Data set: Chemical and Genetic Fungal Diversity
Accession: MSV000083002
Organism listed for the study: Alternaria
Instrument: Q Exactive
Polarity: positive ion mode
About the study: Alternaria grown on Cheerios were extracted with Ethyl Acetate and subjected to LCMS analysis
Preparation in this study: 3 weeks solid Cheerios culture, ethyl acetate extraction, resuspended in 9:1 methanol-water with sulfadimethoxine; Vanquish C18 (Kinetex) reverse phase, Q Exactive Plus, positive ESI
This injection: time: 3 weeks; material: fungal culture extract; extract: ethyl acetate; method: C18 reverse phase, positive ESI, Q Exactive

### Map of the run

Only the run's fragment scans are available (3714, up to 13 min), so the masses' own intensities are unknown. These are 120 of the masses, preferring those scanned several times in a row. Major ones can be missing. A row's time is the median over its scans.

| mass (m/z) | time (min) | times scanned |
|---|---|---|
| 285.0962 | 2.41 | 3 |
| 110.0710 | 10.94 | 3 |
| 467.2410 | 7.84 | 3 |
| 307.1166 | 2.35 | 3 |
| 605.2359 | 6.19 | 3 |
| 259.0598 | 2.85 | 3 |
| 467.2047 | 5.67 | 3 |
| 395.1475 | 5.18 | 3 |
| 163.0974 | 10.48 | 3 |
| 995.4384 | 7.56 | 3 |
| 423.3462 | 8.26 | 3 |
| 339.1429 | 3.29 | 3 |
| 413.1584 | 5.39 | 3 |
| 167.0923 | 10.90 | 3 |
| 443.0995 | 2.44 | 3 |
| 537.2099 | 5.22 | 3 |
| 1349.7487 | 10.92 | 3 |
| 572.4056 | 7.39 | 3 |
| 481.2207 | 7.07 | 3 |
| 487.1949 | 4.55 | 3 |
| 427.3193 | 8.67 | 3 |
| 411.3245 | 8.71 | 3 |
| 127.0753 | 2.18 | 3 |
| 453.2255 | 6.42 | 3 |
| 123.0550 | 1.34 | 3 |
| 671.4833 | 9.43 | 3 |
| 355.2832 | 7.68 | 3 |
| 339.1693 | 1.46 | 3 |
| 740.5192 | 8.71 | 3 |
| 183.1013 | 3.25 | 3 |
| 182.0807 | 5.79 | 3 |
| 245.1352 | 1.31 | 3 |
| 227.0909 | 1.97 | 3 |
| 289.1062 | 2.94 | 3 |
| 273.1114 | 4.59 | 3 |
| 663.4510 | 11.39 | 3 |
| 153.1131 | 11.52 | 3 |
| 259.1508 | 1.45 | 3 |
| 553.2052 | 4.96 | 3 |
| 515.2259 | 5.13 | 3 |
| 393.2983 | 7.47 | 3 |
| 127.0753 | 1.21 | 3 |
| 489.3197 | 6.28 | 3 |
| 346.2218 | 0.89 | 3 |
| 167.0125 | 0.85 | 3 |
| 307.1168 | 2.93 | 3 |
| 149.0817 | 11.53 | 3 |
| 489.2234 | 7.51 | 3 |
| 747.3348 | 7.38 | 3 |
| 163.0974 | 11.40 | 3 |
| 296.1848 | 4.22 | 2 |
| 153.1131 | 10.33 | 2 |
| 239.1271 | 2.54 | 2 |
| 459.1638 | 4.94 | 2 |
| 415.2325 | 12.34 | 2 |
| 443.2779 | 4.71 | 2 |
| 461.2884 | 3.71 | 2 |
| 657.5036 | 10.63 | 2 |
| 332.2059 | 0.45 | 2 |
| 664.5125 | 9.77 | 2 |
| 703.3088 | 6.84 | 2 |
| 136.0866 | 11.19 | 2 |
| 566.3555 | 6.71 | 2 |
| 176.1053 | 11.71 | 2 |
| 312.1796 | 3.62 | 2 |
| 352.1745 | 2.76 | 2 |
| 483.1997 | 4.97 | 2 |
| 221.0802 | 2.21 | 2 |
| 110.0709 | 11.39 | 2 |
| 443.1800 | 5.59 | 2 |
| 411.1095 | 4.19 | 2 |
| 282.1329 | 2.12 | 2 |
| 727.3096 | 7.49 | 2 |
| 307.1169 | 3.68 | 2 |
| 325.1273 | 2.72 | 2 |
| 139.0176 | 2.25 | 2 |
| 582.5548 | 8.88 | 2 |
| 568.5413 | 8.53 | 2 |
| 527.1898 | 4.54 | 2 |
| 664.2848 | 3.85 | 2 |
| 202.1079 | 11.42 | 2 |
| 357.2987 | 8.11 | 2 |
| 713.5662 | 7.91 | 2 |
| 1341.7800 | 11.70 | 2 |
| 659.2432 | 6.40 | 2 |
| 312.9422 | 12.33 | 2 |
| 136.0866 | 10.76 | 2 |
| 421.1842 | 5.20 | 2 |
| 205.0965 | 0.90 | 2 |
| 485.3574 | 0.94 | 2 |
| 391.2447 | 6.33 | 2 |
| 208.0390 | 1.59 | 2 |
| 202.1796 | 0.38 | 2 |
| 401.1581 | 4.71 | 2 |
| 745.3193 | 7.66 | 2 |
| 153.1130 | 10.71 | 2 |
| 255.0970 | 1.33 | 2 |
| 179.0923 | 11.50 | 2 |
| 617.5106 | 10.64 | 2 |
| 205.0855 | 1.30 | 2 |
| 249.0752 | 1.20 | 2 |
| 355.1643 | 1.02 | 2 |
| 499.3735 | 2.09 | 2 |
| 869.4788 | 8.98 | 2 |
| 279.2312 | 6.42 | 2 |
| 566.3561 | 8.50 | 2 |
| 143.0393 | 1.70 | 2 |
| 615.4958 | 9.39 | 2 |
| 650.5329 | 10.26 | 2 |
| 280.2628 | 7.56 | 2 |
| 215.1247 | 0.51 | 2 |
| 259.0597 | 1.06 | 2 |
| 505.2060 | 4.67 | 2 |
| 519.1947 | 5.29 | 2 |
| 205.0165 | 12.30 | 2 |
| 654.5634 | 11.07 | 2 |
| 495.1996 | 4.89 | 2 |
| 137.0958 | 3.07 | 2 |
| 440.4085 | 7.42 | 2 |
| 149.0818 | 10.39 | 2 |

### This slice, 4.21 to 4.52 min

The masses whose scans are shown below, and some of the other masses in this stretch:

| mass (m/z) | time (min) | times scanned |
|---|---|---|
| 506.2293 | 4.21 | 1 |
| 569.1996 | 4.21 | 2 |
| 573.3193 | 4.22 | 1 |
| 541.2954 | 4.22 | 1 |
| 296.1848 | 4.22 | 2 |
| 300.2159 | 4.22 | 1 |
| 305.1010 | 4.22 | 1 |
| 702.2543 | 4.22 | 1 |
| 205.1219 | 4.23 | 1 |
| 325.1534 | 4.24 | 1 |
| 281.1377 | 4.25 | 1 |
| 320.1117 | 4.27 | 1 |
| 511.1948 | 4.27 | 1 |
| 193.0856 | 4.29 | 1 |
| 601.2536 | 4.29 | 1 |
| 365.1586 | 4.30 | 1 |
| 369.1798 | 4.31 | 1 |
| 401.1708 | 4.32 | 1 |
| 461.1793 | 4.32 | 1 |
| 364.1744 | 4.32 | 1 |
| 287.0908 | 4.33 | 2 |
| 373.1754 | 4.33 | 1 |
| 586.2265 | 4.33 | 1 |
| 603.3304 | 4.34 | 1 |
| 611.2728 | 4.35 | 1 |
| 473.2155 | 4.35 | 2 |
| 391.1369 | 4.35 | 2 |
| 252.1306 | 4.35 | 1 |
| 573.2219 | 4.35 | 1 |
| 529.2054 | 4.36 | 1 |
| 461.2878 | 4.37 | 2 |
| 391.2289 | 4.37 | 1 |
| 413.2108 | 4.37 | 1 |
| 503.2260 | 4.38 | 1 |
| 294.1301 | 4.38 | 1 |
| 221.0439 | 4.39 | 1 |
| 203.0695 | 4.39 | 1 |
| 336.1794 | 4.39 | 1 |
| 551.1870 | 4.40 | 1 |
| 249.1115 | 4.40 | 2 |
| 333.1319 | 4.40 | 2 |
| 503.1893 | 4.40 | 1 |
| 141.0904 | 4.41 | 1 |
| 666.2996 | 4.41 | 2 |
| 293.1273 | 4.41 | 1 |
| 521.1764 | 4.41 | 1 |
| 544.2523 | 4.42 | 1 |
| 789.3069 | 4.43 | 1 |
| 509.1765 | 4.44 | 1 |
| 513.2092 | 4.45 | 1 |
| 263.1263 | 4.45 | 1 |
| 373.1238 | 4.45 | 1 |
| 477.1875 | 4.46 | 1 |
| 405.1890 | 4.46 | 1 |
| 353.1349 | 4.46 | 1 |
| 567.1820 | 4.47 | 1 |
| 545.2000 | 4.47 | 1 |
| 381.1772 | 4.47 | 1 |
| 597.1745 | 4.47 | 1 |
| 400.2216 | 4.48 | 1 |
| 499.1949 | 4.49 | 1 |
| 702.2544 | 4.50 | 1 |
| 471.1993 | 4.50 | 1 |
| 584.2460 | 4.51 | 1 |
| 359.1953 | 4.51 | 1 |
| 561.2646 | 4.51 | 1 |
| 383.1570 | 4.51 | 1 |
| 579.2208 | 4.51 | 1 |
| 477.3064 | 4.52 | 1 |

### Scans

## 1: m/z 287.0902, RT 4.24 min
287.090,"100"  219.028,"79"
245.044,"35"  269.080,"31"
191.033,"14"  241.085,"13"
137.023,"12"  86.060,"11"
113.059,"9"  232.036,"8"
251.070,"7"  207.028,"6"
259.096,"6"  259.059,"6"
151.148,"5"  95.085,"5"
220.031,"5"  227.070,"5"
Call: The ion is C16H15O5+.
Assigned peaks:
  m/z 113.059 C6H9O2+ (loss of C10H6O3)
  m/z 137.023 C7H5O3+ (loss of C9H10O2)
  m/z 191.033 C10H7O4+ (loss of C6H8O)
  m/z 207.028 C10H7O5+ (loss of C6H8)
  m/z 219.028 C11H7O5+ (loss of C5H8)
  m/z 227.070 C14H11O3+ (loss of C2H4O2)
  m/z 241.085 C15H13O3+ (loss of CH2O2)
  m/z 245.044 C13H9O5+ (loss of C3H6)
  m/z 251.070 C16H11O3+ (loss of 2 H2O)
  m/z 259.059 C14H11O5+ (loss of C2H4)
  m/z 259.096 C15H15O4+ (loss of CO)
  m/z 269.080 C16H13O4+ (loss of H2O)
  m/z 287.090 C16H15O5+ (precursor)

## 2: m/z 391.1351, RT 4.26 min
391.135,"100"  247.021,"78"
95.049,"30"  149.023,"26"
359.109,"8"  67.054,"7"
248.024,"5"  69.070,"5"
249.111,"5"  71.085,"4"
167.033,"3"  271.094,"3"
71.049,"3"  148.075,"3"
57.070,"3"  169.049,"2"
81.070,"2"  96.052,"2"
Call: Ion C18H24NaO8+, likely [M+Na]+ of C18H24O8; structure open.
Assigned peaks:
  m/z 67.054 C5H7+
  m/z 69.070 C5H9+
  m/z 71.085 C5H11+
  m/z 95.049 C6H7O+
  m/z 149.023 C8H5O3+
  m/z 167.033 C8H7O4+
  m/z 247.021 C10H8NaO6+ (loss of C8H16O2)
  m/z 249.111 C14H17O4+ (loss of C4H7NaO4)
  m/z 359.109 C17H20NaO7+ (loss of CH4O)
  m/z 391.135 C18H24NaO8+ (precursor)

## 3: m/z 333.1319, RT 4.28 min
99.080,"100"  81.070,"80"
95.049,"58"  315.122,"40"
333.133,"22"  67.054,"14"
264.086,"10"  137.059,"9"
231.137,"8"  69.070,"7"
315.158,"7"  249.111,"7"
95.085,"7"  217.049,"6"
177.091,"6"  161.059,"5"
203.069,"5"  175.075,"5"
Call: The ion is C18H21O6+.
Assigned peaks:
  m/z 67.054 C5H7+
  m/z 69.070 C5H9+
  m/z 81.070 C6H9+
  m/z 95.049 C6H7O+
  m/z 95.085 C7H11+
  m/z 99.080 C6H11O+
  m/z 137.059 C8H9O2+ (loss of C10H12O4)
  m/z 161.059 C10H9O2+ (loss of C8H12O4)
  m/z 175.075 C11H11O2+ (loss of C7H10O4)
  m/z 177.091 C11H13O2+ (loss of C7H8O4)
  m/z 203.069 C12H11O3+ (loss of C6H10O3)
  m/z 217.049 C12H9O4+ (loss of C6H12O2)
  m/z 231.137 C15H19O2+ (loss of C3H2O4)
  m/z 249.111 C14H17O4+ (loss of C4H4O2)
  m/z 315.122 C18H19O5+ (loss of H2O)
  m/z 333.133 C18H21O6+ (precursor)

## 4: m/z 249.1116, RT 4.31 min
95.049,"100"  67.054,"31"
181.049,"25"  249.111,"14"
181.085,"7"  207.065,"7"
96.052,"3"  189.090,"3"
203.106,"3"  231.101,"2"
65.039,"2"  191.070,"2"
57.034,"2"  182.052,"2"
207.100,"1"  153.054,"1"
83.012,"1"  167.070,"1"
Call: The ion is C14H17O4+.
Assigned peaks:
  m/z 67.054 C5H7+ (loss of C9H10O4)
  m/z 95.049 C6H7O+ (loss of C8H10O3)
  m/z 181.049 C9H9O4+ (loss of C5H8)
  m/z 181.085 C10H13O3+ (loss of C4H4O)
  m/z 207.065 C11H11O4+ (loss of C3H6)
  m/z 249.111 C14H17O4+ (precursor)

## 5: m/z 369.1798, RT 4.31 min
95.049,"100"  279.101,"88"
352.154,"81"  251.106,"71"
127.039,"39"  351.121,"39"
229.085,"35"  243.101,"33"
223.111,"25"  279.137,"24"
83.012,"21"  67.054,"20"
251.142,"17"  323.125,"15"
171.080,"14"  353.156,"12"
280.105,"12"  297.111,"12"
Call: The ion is C21H25N2O4+.
Assigned peaks:
  m/z 67.054 C5H7+
  m/z 83.012 C4H3O2+
  m/z 95.049 C6H7O+
  m/z 127.039 C6H7O3+
  m/z 171.080 C12H11O+ (loss of C9H14N2O3)
  m/z 223.111 C16H15O+ (loss of C5H10N2O3)
  m/z 229.085 C14H13O3+ (loss of C7H12N2O)
  m/z 243.101 C15H15O3+ (loss of C6H10N2O)
  m/z 251.106 C17H15O2+ (loss of C4H10N2O2)
  m/z 251.142 C18H19O+ (loss of C3H6N2O3)
  m/z 279.101 C18H15O3+ (loss of C3H10N2O)
  m/z 279.137 C19H19O2+ (loss of C2H6N2O2)
  m/z 297.111 C18H17O4+ (loss of C3H8N2)
  m/z 352.154 C21H22NO4+ (loss of NH3)

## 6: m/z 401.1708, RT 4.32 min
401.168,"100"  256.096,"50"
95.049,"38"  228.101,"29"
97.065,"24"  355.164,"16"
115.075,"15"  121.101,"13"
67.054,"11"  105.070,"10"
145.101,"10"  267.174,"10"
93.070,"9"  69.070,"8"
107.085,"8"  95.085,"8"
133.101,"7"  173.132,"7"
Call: Low-mass fragments fit 173.132 C13H17+, 145.101 C11H13+, 133.101 C10H13+, 121.101 C9H13+, 115.075 C6H11O2+, 107.085 C8H11+, 105.070 C8H9+, 97.065 C6H9O+, 95.085 C7H11+, 95.049 C6H7O+, 93.070 C7H9+, 69.070 C5H9+, 67.054 C5H7+. Ranked ion formulas (unconfirmed): C21H25N2O6+, score 0.31.

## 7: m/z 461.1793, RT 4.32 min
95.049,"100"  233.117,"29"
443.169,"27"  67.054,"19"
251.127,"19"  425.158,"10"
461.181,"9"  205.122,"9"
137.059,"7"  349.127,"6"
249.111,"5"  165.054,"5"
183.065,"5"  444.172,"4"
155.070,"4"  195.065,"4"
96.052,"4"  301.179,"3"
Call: The ion is C24H29O9+.
Assigned peaks:
  m/z 67.054 C5H7+
  m/z 95.049 C6H7O+
  m/z 137.059 C8H9O2+
  m/z 165.054 C9H9O3+
  m/z 183.065 C9H11O4+
  m/z 205.122 C13H17O2+
  m/z 233.117 C14H17O3+
  m/z 249.111 C14H17O4+
  m/z 251.127 C14H19O4+
  m/z 349.127 C18H21O7+ (loss of C6H8O2)
  m/z 425.158 C24H25O7+ (loss of 2 H2O)
  m/z 443.169 C24H27O8+ (loss of H2O)
  m/z 461.181 C24H29O9+ (precursor)

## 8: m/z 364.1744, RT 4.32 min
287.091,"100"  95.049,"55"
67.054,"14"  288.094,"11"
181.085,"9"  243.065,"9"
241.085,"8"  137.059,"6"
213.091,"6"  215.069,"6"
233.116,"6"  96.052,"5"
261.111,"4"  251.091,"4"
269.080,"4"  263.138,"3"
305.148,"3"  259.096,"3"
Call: Ion C19H26NO6+, likely [M+NH4]+ of C19H22O6; structure open.
Assigned peaks:
  m/z 67.054 C5H7+
  m/z 95.049 C6H7O+
  m/z 137.059 C8H9O2+
  m/z 181.085 C10H13O3+ (loss of C9H13NO3)
  m/z 213.091 C14H13O2+ (loss of C5H13NO4)
  m/z 215.069 C13H11O3+ (loss of C6H15NO3)
  m/z 233.116 C14H17O3+ (loss of C5H9NO3)
  m/z 287.091 C16H15O5+

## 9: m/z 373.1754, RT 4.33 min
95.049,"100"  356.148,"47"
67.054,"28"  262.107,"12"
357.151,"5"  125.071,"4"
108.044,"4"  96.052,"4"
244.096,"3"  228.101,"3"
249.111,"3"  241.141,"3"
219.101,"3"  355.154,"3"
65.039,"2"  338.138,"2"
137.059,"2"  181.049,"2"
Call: Mass differences fit NH3 to 356.148. Ranked ion formulas (unconfirmed): C20H25N2O5+, score 0.74. If C20H25N2O5+: fragment formulas: 356.148 C20H22NO5+, 262.107 C14H16NO4+, 95.049 C6H7O+, 67.054 C5H7+.

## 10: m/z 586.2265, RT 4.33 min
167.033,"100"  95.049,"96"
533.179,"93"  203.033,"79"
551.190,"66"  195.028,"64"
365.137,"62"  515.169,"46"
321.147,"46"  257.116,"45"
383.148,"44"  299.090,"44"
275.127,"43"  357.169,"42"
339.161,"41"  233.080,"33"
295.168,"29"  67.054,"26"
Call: Tentative composition C30H36NO11+.
Assigned peaks:
  m/z 67.054 C5H7+
  m/z 95.049 C6H7O+
  m/z 167.033 C8H7O4+
  m/z 195.028 C9H7O5+
  m/z 203.033 C11H7O4+
  m/z 233.080 C13H13O4+
  m/z 257.116 C16H17O3+
  m/z 275.127 C16H19O4+
  m/z 295.168 C20H23O2+
  m/z 299.090 C17H15O5+
  m/z 321.147 C21H21O3+
  m/z 339.161 C24H21NO+•
  m/z 357.169 C21H25O5+
  m/z 365.137 C22H21O5+
  m/z 383.148 C22H23O6+
  m/z 515.169 C30H27O8+
  m/z 533.179 C30H29O9+ (loss of 2 H2O + NH3)
  m/z 551.190 C30H31O10+ (loss of H2O + NH3)

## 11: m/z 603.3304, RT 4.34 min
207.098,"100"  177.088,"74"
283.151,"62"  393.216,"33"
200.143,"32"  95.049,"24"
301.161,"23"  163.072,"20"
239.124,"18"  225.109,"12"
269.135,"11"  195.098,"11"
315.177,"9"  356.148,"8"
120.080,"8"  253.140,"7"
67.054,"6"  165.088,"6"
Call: Low-mass fragments fit 120.080 C8H10N+, 95.049 C6H7O+, 67.054 C5H7+.

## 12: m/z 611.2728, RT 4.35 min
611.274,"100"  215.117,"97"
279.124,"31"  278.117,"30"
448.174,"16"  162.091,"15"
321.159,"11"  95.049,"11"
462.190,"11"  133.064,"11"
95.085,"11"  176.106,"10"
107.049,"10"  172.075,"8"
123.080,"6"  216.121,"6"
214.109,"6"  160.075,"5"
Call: Low-mass fragments fit 123.080 C8H11O+, 107.049 C7H7O+, 95.085 C7H11+, 95.049 C6H7O+. Ranked ion formulas (unconfirmed): C36H39N2O7+, score 0.19.

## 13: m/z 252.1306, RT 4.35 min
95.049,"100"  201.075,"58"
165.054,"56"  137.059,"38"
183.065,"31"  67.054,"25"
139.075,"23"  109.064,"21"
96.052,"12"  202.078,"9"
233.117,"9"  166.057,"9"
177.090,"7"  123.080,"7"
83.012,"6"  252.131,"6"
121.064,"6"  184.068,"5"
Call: Ion C14H19O4+, likely [M+H]+ of C14H18O4; structure open. What was isolated is the M+1 isotope of that ion.

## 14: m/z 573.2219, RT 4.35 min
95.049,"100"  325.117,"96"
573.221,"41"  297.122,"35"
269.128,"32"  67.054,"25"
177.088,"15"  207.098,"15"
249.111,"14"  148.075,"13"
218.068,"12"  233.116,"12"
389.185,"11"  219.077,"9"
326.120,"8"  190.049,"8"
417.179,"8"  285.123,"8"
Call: Low-mass fragments fit 95.049 C6H7O+, 67.054 C5H7+. Ranked ion formulas (unconfirmed): C27H38N2NaO8S+, score 0.10.

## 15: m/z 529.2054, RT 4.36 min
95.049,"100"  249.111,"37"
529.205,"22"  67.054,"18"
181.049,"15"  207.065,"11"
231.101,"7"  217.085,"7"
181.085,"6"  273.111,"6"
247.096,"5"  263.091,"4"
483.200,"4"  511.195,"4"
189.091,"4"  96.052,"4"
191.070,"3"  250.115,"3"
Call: The ion is C28H33O10+.
Assigned peaks:
  m/z 67.054 C5H7+
  m/z 95.049 C6H7O+
  m/z 181.049 C9H9O4+
  m/z 181.085 C10H13O3+
  m/z 207.065 C11H11O4+
  m/z 217.085 C13H13O3+
  m/z 231.101 C14H15O3+
  m/z 247.096 C14H15O4+
  m/z 249.111 C14H17O4+
  m/z 263.091 C14H15O5+
  m/z 273.111 C16H17O4+
  m/z 483.200 C27H31O8+ (loss of CH2O2)
  m/z 529.205 C28H33O10+ (precursor)

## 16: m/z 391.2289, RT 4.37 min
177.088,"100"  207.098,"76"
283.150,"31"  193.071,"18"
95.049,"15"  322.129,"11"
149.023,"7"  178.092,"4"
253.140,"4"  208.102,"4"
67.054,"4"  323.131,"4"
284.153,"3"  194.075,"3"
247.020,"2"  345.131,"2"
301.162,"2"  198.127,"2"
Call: Formula C15H30N6O6, ion [M+H]+. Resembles Hexa(methoxymethyl)melamine (COCN(COC)c1nc(N(COC)COC)nc(N(COC)COC)n1) but not peak for peak; possibly an isomer.
Assigned peaks:
  m/z 177.088 C7H9N6+
  m/z 207.098 C8H11N6O+

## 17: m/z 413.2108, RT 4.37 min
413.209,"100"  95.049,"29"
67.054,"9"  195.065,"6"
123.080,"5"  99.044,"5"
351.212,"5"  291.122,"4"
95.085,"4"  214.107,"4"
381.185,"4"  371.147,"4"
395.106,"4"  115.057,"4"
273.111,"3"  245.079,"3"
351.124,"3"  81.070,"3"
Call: Comes out with scan 16, and the two masses fit one molecule, C15H30N6O6, as [M+H]+ there and [M+Na]+ here. Without that clue: Mass differences fit CH4O to 381.185. Low-mass fragments fit 123.080 C8H11O+, 99.044 C5H7O2+, 95.085 C7H11+, 95.049 C6H7O+, 81.070 C6H9+, 67.054 C5H7+. Ranked ion formulas (unconfirmed): C16H33N2O10+, score 0.16.

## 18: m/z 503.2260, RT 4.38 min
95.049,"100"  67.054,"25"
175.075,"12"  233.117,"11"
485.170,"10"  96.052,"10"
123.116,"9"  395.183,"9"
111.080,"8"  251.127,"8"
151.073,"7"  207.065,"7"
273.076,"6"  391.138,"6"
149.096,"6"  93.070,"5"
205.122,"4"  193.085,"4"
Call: Tentative composition C27H35O9+.
Assigned peaks:
  m/z 67.054 C5H7+
  m/z 93.070 C7H9+
  m/z 95.049 C6H7O+
  m/z 111.080 C7H11O+
  m/z 123.116 C9H15+
  m/z 149.096 C10H13O+
  m/z 175.075 C11H11O2+
  m/z 193.085 C11H13O3+
  m/z 205.122 C13H17O2+
  m/z 207.065 C11H11O4+
  m/z 233.117 C14H17O3+
  m/z 251.127 C14H19O4+
  m/z 273.076 C15H13O5+
  m/z 391.138 C20H23O8+ (loss of C7H12O)
  m/z 395.183 C24H27O5+ (loss of C3H8O4)

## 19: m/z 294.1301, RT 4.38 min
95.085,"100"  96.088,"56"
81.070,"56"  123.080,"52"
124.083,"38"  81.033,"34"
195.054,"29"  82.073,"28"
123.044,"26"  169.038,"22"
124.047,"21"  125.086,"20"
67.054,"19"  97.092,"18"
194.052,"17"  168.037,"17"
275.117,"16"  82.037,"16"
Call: Low-mass fragments fit 123.080 C8H11O+, 123.044 C7H7O2+, 95.085 C7H11+, 81.070 C6H9+, 81.033 C5H5O+, 67.054 C5H7+.

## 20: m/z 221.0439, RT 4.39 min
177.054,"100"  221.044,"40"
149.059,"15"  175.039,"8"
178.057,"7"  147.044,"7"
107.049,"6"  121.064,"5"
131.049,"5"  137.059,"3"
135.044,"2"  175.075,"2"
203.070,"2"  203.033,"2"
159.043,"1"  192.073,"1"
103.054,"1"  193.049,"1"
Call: The ion is C11H9O5+.
Assigned peaks:
  m/z 107.049 C7H7O+ (loss of C4H2O4)
  m/z 121.064 C8H9O+ (loss of C3O4)
  m/z 131.049 C9H7O+ (loss of C2H2O4)
  m/z 147.044 C9H7O2+ (loss of C2H2O3)
  m/z 149.059 C9H9O2+ (loss of C2O3)
  m/z 175.039 C10H7O3+ (loss of CH2O2)
  m/z 177.054 C10H9O3+ (loss of CO2)
  m/z 221.044 C11H9O5+ (precursor)

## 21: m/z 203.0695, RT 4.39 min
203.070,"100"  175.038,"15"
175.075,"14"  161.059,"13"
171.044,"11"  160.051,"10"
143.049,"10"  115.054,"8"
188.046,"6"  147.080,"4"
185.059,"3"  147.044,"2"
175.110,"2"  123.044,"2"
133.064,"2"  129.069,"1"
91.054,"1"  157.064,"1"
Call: The ion is C12H11O3+.
Assigned peaks:
  m/z 91.054 C7H7+ (loss of C5H4O3)
  m/z 115.054 C9H7+ (loss of C3H4O3)
  m/z 123.044 C7H7O2+ (loss of C5H4O)
  m/z 129.069 C10H9+ (loss of C2H2O3)
  m/z 133.064 C9H9O+ (loss of C3H2O2)
  m/z 143.049 C10H7O+ (loss of C2H4O2)
  m/z 147.044 C9H7O2+ (loss of C3H4O)
  m/z 147.080 C10H11O+ (loss of C2O2)
  m/z 157.064 C11H9O+ (loss of CH2O2)
  m/z 160.051 C10H8O2+•
  m/z 161.059 C10H9O2+ (loss of C2H2O)
  m/z 171.044 C11H7O2+ (loss of CH4O)
  m/z 175.038 C10H7O3+ (loss of C2H4)
  m/z 175.075 C11H11O2+ (loss of CO)
  m/z 185.059 C12H9O2+ (loss of H2O)
  m/z 188.046 C11H8O3+•
  m/z 203.070 C12H11O3+ (precursor)
Structure candidates for C12H12O4 [M+H-H2O]+, most likely first:
  9% Feruperic acid, COc1cc(C=CC=CC(=O)O)ccc1O
  5% Niveoglaucin A, COc1c(O)cccc1C=CC=CC(=O)O
  86% none of these

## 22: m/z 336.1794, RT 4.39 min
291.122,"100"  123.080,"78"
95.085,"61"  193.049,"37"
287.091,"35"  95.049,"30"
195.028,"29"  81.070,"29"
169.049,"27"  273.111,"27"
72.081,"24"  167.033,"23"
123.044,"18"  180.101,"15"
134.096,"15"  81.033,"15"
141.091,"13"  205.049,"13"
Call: The ion is C18H26NO5+.
Assigned peaks:
  m/z 81.033 C5H5O+
  m/z 81.070 C6H9+
  m/z 95.049 C6H7O+
  m/z 95.085 C7H11+
  m/z 123.044 C7H7O2+
  m/z 123.080 C8H11O+
  m/z 141.091 C8H13O2+ (loss of C10H13NO3)
  m/z 167.033 C8H7O4+ (loss of C10H19NO)
  m/z 169.049 C8H9O4+ (loss of C10H17NO)
  m/z 180.101 C10H14NO2+ (loss of C8H12O3)
  m/z 193.049 C10H9O4+ (loss of C8H17NO)
  m/z 195.028 C9H7O5+ (loss of C9H19N)
  m/z 205.049 C11H9O4+ (loss of C7H17NO)
  m/z 273.111 C16H17O4+
  m/z 291.122 C16H19O5+ (loss of C2H7N)

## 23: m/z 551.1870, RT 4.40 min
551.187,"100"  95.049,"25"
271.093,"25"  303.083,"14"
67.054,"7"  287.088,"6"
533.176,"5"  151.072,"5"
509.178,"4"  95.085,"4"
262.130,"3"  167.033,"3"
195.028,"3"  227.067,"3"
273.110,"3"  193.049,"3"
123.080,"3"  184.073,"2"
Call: Tentative composition C28H32NaO10+.
Assigned peaks:
  m/z 67.054 C5H7+
  m/z 95.049 C6H7O+
  m/z 95.085 C7H11+
  m/z 123.080 C8H11O+
  m/z 151.072 C7H12NaO2+
  m/z 167.033 C8H7O4+
  m/z 193.049 C10H9O4+
  m/z 195.028 C9H7O5+
  m/z 227.067 C12H12NaO3+
  m/z 271.093 C14H16NaO4+
  m/z 273.110 C16H17O4+
  m/z 287.088 C14H16NaO5+
  m/z 303.083 C14H16NaO6+
  m/z 509.178 C26H30NaO9+ (loss of C2H2O)
  m/z 533.176 C28H30NaO9+ (loss of H2O)
  m/z 551.187 C28H32NaO10+ (precursor)

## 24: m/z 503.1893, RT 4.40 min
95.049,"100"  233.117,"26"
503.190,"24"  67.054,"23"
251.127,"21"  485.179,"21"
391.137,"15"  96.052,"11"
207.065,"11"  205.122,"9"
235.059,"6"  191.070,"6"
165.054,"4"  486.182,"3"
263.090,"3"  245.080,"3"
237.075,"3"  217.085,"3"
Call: The ion is C26H31O10+.
Assigned peaks:
  m/z 67.054 C5H7+
  m/z 95.049 C6H7O+
  m/z 191.070 C11H11O3+
  m/z 205.122 C13H17O2+
  m/z 207.065 C11H11O4+
  m/z 233.117 C14H17O3+
  m/z 235.059 C12H11O5+
  m/z 251.127 C14H19O4+
  m/z 391.137 C20H23O8+ (loss of C6H8O2)
  m/z 485.179 C26H29O9+ (loss of H2O)
  m/z 503.190 C26H31O10+ (precursor)

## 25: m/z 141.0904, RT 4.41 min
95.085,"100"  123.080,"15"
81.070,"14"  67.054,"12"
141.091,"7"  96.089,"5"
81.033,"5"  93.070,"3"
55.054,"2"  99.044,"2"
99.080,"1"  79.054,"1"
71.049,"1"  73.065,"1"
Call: The ion is C8H13O2+.
Assigned peaks:
  m/z 67.054 C5H7+ (loss of C3H6O2)
  m/z 81.033 C5H5O+ (loss of C3H8O)
  m/z 81.070 C6H9+ (loss of C2H4O2)
  m/z 95.085 C7H11+ (loss of CH2O2)
  m/z 123.080 C8H11O+ (loss of H2O)
  m/z 141.091 C8H13O2+ (precursor)

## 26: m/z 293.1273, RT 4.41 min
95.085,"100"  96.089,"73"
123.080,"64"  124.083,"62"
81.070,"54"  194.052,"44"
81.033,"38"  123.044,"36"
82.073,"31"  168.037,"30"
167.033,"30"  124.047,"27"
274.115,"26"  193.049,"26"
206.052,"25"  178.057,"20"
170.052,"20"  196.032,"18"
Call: Low-mass fragments fit 123.080 C8H11O+, 123.044 C7H7O2+, 95.085 C7H11+, 81.070 C6H9+, 81.033 C5H5O+.

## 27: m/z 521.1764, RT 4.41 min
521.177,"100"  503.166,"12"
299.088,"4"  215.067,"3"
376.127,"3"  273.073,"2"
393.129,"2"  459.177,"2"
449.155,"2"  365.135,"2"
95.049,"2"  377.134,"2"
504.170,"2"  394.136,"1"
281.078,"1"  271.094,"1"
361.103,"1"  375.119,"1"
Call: Tentative composition C27H30NaO9+.
Assigned peaks:
  m/z 95.049 C6H7O+
  m/z 215.067 C11H12NaO3+
  m/z 271.094 C14H16NaO4+
  m/z 273.073 C13H14NaO5+
  m/z 281.078 C15H14NaO4+
  m/z 299.088 C15H16NaO5+
  m/z 361.103 C20H18NaO5+ (loss of C7H12O4)
  m/z 365.135 C20H22NaO5+ (loss of C7H8O4)
  m/z 375.119 C21H20NaO5+ (loss of C6H10O4)
  m/z 376.127 C21H21NaO5+•
  m/z 377.134 C21H22NaO5+ (loss of C6H8O4)
  m/z 393.129 C21H22NaO6+ (loss of C6H8O3)
  m/z 394.136 C21H23NaO6+•
  m/z 449.155 C24H26NaO7+ (loss of C3H4O2)
  m/z 459.177 C26H28NaO6+ (loss of CH2O3)
  m/z 503.166 C27H28NaO8+ (loss of H2O)
  m/z 521.177 C27H30NaO9+ (precursor)

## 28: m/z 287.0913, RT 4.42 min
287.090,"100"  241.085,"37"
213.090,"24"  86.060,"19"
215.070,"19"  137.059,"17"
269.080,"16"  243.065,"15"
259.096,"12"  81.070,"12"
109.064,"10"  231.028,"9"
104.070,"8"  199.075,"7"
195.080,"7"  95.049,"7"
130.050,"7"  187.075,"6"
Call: The ion is C16H15O5+.
Assigned peaks:
  m/z 81.070 C6H9+
  m/z 95.049 C6H7O+ (loss of C10H8O4)
  m/z 109.064 C7H9O+ (loss of C9H6O4)
  m/z 137.059 C8H9O2+ (loss of C8H6O3)
  m/z 187.075 C12H11O2+ (loss of C4H4O3)
  m/z 195.080 C14H11O+ (loss of C2H4O4)
  m/z 199.075 C13H11O2+ (loss of C3H4O3)
  m/z 213.090 C14H13O2+ (loss of C2H2O3)
  m/z 215.070 C13H11O3+ (loss of C3H4O2)
  m/z 231.028 C12H7O5+ (loss of C4H8)
  m/z 241.085 C15H13O3+ (loss of CH2O2)
  m/z 243.065 C14H11O4+ (loss of C2H4O)
  m/z 259.096 C15H15O4+ (loss of CO)
  m/z 269.080 C16H13O4+ (loss of H2O)
  m/z 287.090 C16H15O5+ (precursor)
Structure candidates for C16H16O6 [M+H-H2O]+, most likely first:
  10% Coryoctalactone E, CC(O)CC=CC1=CC(=O)c2c(O)cc(O)cc2CC(=O)O1
  90% none of these

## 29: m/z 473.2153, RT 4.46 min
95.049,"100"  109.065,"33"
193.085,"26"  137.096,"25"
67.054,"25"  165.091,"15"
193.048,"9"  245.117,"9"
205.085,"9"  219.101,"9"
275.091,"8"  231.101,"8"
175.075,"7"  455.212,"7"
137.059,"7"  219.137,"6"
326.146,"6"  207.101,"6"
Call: Tentative composition C26H33O8+.
Assigned peaks:
  m/z 67.054 C5H7+
  m/z 95.049 C6H7O+
  m/z 109.065 C7H9O+
  m/z 137.059 C8H9O2+
  m/z 137.096 C9H13O+
  m/z 165.091 C10H13O2+
  m/z 175.075 C11H11O2+
  m/z 193.085 C11H13O3+
  m/z 205.085 C12H13O3+
  m/z 207.101 C12H15O3+
  m/z 219.101 C13H15O3+
  m/z 219.137 C14H19O2+
  m/z 231.101 C14H15O3+
  m/z 245.117 C15H17O3+
  m/z 275.091 C15H15O5+ (loss of C11H18O3)

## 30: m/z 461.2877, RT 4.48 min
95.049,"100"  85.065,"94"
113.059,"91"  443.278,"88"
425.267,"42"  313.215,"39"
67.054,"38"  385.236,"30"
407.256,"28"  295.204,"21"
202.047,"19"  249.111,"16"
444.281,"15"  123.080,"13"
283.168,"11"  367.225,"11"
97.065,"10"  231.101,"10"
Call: The ion is C27H41O6+.
Assigned peaks:
  m/z 67.054 C5H7+
  m/z 85.065 C5H9O+
  m/z 95.049 C6H7O+
  m/z 97.065 C6H9O+
  m/z 113.059 C6H9O2+
  m/z 123.080 C8H11O+
  m/z 202.047 C8H10O6+•
  m/z 231.101 C14H15O3+
  m/z 249.111 C14H17O4+
  m/z 283.168 C19H23O2+ (loss of C8H18O4)
  m/z 295.204 C21H27O+ (loss of C6H14O5)
  m/z 313.215 C21H29O2+ (loss of C6H12O4)
  m/z 367.225 C24H31O3+
  m/z 385.236 C24H33O4+ (loss of C3H8O2)
  m/z 407.256 C27H35O3+ (loss of 3 H2O)
  m/z 425.267 C27H37O4+ (loss of 2 H2O)
  m/z 443.278 C27H39O5+ (loss of H2O)

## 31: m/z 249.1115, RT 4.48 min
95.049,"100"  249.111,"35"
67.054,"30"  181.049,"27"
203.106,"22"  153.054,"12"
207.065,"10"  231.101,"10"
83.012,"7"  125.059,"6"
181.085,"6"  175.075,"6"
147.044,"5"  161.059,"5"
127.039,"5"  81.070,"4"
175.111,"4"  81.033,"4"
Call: The ion is C14H17O4+.
Assigned peaks:
  m/z 67.054 C5H7+ (loss of C9H10O4)
  m/z 81.070 C6H9+ (loss of C8H8O4)
  m/z 83.012 C4H3O2+ (loss of C10H14O2)
  m/z 95.049 C6H7O+ (loss of C8H10O3)
  m/z 125.059 C7H9O2+ (loss of C7H8O2)
  m/z 127.039 C6H7O3+ (loss of C8H10O)
  m/z 147.044 C9H7O2+ (loss of C5H10O2)
  m/z 153.054 C8H9O3+ (loss of C6H8O)
  m/z 161.059 C10H9O2+ (loss of C4H8O2)
  m/z 175.075 C11H11O2+ (loss of C3H6O2)
  m/z 181.049 C9H9O4+ (loss of C5H8)
  m/z 181.085 C10H13O3+ (loss of C4H4O)
  m/z 203.106 C13H15O2+ (loss of CH2O2)
  m/z 207.065 C11H11O4+ (loss of C3H6)
  m/z 231.101 C14H15O3+ (loss of H2O)
  m/z 249.111 C14H17O4+ (precursor)

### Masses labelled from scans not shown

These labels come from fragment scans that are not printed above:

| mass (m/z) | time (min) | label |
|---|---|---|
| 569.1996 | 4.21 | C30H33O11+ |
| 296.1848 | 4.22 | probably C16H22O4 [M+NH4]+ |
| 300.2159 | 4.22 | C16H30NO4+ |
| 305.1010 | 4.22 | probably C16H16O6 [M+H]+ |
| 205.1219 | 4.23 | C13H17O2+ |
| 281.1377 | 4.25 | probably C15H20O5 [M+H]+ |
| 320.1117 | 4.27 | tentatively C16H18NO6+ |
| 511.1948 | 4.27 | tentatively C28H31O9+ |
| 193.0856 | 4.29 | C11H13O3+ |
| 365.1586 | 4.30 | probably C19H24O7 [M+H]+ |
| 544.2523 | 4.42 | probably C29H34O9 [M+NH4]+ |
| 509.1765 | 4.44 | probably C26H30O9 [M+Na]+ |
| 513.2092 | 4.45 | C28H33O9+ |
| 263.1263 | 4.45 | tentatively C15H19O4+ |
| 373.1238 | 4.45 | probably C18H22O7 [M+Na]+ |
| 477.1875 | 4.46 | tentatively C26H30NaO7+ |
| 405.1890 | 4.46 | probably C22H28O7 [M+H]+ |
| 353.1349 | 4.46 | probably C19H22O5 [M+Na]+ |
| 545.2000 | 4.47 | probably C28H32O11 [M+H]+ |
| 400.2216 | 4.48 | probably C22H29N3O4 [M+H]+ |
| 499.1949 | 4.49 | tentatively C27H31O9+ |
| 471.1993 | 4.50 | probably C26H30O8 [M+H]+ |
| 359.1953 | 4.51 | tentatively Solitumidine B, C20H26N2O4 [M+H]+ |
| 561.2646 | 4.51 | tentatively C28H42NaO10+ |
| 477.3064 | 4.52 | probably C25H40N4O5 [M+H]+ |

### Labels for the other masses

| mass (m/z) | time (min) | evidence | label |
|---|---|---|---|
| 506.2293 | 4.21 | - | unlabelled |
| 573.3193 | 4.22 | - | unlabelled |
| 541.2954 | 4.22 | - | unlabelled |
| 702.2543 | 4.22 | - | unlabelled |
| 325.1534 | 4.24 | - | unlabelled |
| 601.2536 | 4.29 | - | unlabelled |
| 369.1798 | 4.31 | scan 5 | C21H25N2O4+ |
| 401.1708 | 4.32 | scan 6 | unlabelled |
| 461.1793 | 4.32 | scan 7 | C24H29O9+ |
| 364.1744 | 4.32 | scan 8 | probably C19H22O6 [M+NH4]+ |
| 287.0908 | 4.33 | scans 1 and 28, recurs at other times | C16H15O5+ (perhaps background, or a peak's tail) |
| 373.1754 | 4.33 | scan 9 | unlabelled |
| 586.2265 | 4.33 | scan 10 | tentatively C30H36NO11+ |
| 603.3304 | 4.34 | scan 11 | unlabelled |
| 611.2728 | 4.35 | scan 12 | unlabelled |
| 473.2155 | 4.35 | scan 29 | tentatively C26H33O8+ |
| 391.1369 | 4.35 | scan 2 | probably C18H24O8 [M+Na]+ |
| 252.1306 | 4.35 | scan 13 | perhaps an isotope peak of C14H19O4+ |
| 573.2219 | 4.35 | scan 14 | unlabelled |
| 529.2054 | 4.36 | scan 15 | C28H33O10+ |
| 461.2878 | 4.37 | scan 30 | C27H41O6+ |
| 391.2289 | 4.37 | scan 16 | tentatively Hexa(methoxymethyl)melamine or an isomer, C15H30N6O6 [M+H]+, usually a lab contaminant |
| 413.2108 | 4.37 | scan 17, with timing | probably [M+Na]+ of the molecule that gives 391.2289 (tentatively Hexa(methoxymethyl)melamine or an isomer), usually a lab contaminant |
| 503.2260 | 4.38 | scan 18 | tentatively C27H35O9+ |
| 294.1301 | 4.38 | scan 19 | unlabelled |
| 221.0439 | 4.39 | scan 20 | C11H9O5+ |
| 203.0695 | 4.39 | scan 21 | C12H11O3+ |
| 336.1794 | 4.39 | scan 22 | C18H26NO5+ |
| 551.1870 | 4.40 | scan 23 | tentatively C28H32NaO10+ |
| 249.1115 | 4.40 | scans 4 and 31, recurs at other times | C14H17O4+ (perhaps background, or a peak's tail) |
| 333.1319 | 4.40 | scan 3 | C18H21O6+ |
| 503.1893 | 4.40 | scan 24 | C26H31O10+ |
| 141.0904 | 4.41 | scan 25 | C8H13O2+ |
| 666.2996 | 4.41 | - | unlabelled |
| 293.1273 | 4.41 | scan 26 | unlabelled |
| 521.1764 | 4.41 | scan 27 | tentatively C27H30NaO9+ |
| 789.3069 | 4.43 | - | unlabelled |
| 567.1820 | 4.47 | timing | probably [M+Na]+ of the molecule that gives 545.2000 (C28H32O11) |
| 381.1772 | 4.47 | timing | probably [M+Na]+ of the molecule that gives 359.1953 (tentatively Solitumidine B) |
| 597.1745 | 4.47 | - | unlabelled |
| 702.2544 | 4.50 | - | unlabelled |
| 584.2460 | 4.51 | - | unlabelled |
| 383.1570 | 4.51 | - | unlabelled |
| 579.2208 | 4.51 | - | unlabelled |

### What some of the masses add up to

- At 4.37 min, 2 masses probably come from one molecule, tentatively Hexa(methoxymethyl)melamine or an isomer (C15H30N6O6), usually a lab contaminant: 391.2289 [M+H]+ and 413.2108 [M+Na]+.
- At 4.47 min, 2 masses probably come from one molecule, C28H32O11: 545.2000 [M+H]+ and 567.1820 [M+Na]+.
- At 4.51 min, 2 masses probably come from one molecule, tentatively Solitumidine B (C20H26N2O4): 359.1953 [M+H]+ and 381.1772 [M+Na]+.